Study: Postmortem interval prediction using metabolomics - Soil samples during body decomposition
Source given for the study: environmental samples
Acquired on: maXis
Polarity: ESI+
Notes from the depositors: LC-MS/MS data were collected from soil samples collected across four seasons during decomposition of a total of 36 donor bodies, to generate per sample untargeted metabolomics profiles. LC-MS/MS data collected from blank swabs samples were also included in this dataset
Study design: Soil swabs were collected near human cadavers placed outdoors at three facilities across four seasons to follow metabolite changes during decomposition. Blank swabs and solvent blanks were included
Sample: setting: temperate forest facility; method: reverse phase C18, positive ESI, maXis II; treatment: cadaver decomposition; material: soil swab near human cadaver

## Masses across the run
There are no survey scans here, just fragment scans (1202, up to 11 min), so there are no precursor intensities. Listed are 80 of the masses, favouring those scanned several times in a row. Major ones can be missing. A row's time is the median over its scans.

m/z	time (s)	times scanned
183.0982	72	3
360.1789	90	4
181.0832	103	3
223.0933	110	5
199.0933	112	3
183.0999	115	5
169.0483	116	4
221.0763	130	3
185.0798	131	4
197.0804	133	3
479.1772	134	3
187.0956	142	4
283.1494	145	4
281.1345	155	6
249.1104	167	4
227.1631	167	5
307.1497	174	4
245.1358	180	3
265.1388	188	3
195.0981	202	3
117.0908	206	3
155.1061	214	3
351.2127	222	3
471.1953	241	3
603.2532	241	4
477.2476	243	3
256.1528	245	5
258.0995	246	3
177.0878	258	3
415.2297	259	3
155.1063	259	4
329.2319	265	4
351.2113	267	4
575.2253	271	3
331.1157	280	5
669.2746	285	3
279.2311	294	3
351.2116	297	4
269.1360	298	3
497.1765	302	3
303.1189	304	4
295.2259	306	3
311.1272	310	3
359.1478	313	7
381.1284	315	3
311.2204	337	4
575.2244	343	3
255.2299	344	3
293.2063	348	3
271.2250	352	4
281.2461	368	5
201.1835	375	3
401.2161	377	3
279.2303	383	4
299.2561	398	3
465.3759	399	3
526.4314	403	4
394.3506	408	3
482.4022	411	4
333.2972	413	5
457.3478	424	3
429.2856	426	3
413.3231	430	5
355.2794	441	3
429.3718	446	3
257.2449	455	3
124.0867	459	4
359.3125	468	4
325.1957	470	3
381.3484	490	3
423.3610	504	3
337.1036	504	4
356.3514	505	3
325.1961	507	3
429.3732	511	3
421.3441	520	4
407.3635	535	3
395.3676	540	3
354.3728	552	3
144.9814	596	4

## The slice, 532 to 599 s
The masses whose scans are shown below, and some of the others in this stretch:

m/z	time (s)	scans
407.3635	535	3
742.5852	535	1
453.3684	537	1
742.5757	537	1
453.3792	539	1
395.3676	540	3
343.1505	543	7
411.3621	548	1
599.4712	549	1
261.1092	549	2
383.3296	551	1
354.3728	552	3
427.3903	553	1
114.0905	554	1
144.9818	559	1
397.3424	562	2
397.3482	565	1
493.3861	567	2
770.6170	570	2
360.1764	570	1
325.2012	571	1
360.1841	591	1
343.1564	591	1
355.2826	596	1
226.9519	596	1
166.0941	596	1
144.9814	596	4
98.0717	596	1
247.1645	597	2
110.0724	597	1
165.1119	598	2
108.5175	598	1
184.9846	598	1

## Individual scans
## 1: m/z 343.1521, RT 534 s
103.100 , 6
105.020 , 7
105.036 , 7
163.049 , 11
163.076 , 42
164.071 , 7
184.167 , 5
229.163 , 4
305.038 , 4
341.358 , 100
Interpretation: Tentative composition C20H23O5+. This scan alone may not settle the call. Much of the strong signal is not assigned to this ion.

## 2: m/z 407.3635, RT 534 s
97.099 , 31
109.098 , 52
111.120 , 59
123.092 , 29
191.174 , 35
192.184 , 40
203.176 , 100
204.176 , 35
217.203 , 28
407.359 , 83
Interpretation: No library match. No confident formula. Fragments with one fitting formula: 123.092 C7H11N2+, 97.099 C7H13+.

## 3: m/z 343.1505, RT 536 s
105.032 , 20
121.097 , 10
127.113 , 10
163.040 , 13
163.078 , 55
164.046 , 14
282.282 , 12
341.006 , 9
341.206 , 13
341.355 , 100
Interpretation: Tentative composition C20H23O5+. This scan alone may not settle the call. Much of the strong signal is not assigned to this ion.

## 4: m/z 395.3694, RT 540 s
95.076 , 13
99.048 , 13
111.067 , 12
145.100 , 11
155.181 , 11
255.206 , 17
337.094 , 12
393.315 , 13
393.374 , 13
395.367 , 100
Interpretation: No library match. No confident formula.

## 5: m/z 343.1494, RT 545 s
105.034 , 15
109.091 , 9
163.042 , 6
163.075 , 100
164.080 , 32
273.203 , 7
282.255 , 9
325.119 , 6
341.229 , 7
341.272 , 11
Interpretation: [M+H]+ of C20H22O5, probably Di(propylene glycol) dibenzoate, CC(COCC(C)OC(=O)c1ccccc1)OC(=O)c1ccccc1. This scan alone may not settle the call.
Assigned peaks: 163.075 C10H11O2+ from *CC(C)OC(=O)c1ccccc1 | 105.034 C7H5O+ benzoyl
Ranked candidates for C20H22O5 [M+H]+: 74% Di(propylene glycol) dibenzoate, CC(COCC(C)OC(=O)c1ccccc1)OC(=O)c1ccccc1 | 3% 2-(2-benzoyloxypropoxy)propyl benzoate, CC(COC(=O)c1ccccc1)OCC(C)OC(=O)c1ccccc1 | 23% none of these

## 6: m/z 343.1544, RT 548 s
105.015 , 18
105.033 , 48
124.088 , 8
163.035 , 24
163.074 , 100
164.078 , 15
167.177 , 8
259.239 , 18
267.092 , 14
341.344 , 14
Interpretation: [M+H]+ of C20H22O5, probably Di(propylene glycol) dibenzoate, CC(COCC(C)OC(=O)c1ccccc1)OC(=O)c1ccccc1. This scan alone may not settle the call.
Assigned peaks: 163.074 C10H11O2+ from *CC(C)OC(=O)c1ccccc1 | 105.033 C7H5O+ benzoyl
Ranked candidates for C20H22O5 [M+H]+: 78% Di(propylene glycol) dibenzoate, CC(COCC(C)OC(=O)c1ccccc1)OC(=O)c1ccccc1 | 3% 2-(2-benzoyloxypropoxy)propyl benzoate, CC(COC(=O)c1ccccc1)OCC(C)OC(=O)c1ccccc1 | 19% none of these

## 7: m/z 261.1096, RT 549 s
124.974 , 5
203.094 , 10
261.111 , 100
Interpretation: Tentative composition C15H17O4+. This scan alone may not settle the call.

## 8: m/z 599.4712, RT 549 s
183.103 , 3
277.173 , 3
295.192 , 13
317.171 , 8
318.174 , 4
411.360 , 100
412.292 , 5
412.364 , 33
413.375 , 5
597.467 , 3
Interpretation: Tentative composition C38H63O5+. This scan alone may not settle the call.
Assigned peaks: 413.375 C29H49O+ | 411.360 C29H47O+ | 317.171 C19H25O4+ | 295.192 C17H27O4+
Ranked candidates for C38H62O5 [M+H]+: 10% CCC(CCC(C)C1CCC2C3C(=O)C=C4CC(OC(=O)CCCCCCCC(=O)O)CCC4(C)C3CCC12C)C(C)C (in silico) | 90% none of these

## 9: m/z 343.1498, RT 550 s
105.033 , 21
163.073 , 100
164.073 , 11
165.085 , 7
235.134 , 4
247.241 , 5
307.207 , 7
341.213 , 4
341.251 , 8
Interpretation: Tentative composition C20H23O5+. This scan alone may not settle the call. Much of the strong signal is not assigned to this ion.

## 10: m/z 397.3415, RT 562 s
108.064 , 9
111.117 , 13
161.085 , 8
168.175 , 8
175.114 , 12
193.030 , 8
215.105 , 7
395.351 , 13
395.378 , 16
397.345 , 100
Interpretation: Tentative composition C28H45O+. This scan alone may not settle the call.

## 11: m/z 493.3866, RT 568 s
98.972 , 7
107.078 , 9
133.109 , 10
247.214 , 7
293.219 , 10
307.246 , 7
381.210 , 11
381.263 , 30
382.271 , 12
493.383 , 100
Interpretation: Tentative composition C28H54NaO5+. This scan alone may not settle the call.

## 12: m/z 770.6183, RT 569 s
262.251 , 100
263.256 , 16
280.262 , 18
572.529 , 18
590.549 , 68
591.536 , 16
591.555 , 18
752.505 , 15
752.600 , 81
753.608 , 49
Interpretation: A weak lead: HexCer 38:2;O3, C44H83NO9, [M+H]+.
Assigned peaks: 752.600 C44H82NO8+ loss of H2O | 591.536 C38H71O4+ | 590.549 C38H72NO3+ | 572.529 C34H70NO5+ | 280.262 C18H34NO+ | 262.251 C18H32N+

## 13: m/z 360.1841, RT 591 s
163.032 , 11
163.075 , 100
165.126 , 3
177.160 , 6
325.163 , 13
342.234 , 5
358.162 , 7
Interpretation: [M+NH4]+ of C20H22O5; probably Di(propylene glycol) dibenzoate, CC(COCC(C)OC(=O)c1ccccc1)OC(=O)c1ccccc1 or a near isomer. Likely class: Benzene and substituted derivatives. This scan alone may not settle the call.
Assigned peaks: 163.075 C10H11O2+
Ranked candidates for C20H22O5 [M+NH4]+: 42% Di(propylene glycol) dibenzoate, CC(COCC(C)OC(=O)c1ccccc1)OC(=O)c1ccccc1 | 17% 2-(2-benzoyloxypropoxy)propyl benzoate, CC(COC(=O)c1ccccc1)OCC(C)OC(=O)c1ccccc1 | 9% 2-(1-benzoyloxypropan-2-yloxy)propyl benzoate, CC(COC(=O)c1ccccc1)OC(C)COC(=O)c1ccccc1 | 7% 3-(3-benzoyloxypropoxy)propyl benzoate, O=C(OCCCOCCCOC(=O)c1ccccc1)c1ccccc1 | 25% none of these

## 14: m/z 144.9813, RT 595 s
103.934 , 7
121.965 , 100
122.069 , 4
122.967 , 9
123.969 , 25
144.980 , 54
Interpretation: Tentative composition C2H7ClO3P+. Much of the strong signal is not assigned to this ion.

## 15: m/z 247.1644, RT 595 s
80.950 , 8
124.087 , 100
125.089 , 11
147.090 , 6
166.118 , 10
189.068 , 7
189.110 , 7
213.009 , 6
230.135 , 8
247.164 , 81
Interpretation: Tentative composition C12H19N6+. This scan alone may not settle the call.
Assigned peaks: 247.164 precursor | 147.090 C9H11N2+ | 124.087 C6H10N3+

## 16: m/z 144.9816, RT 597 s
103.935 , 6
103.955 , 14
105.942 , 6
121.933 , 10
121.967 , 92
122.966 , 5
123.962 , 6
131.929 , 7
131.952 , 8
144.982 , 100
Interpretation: Likely inorganic or metal-containing ion.

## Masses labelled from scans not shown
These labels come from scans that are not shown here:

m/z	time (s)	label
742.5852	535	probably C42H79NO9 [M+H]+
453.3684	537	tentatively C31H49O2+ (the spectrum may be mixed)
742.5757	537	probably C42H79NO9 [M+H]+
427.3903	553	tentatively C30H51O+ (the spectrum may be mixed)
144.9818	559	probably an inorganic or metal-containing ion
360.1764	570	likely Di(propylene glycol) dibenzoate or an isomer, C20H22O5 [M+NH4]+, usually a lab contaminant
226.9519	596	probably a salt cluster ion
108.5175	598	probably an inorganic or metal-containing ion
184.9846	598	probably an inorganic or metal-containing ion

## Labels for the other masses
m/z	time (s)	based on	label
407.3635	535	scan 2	unknown
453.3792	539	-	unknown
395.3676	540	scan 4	unknown
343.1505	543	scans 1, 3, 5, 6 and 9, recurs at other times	likely Di(propylene glycol) dibenzoate, C20H22O5 [M+H]+, usually a lab contaminant (perhaps background, or a peak's tail)
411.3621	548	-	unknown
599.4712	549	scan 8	tentatively C38H63O5+
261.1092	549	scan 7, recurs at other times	tentatively C15H17O4+ (perhaps background, or a peak's tail)
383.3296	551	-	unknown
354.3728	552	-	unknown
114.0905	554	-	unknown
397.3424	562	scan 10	tentatively C28H45O+
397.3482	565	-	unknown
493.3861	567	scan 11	tentatively C28H54NaO5+
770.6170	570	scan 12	tentatively HexCer 38:2;O3, C44H83NO9 [M+H]+
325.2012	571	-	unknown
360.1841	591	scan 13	likely Di(propylene glycol) dibenzoate or an isomer, C20H22O5 [M+NH4]+, usually a lab contaminant
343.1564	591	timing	probably [M+H]+ of the molecule that gives 360.1841 (likely Di(propylene glycol) dibenzoate or an isomer), usually a lab contaminant
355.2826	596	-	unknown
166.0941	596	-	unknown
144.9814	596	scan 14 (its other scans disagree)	tentatively C2H7ClO3P+ (the spectrum may be mixed)
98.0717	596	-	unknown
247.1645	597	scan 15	tentatively C12H19N6+
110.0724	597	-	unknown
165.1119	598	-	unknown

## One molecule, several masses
- At 591 s, 2 masses probably come from one molecule, likely Di(propylene glycol) dibenzoate or an isomer (C20H22O5), usually a lab contaminant: 360.1841 [M+NH4]+ and 343.1564 [M+H]+.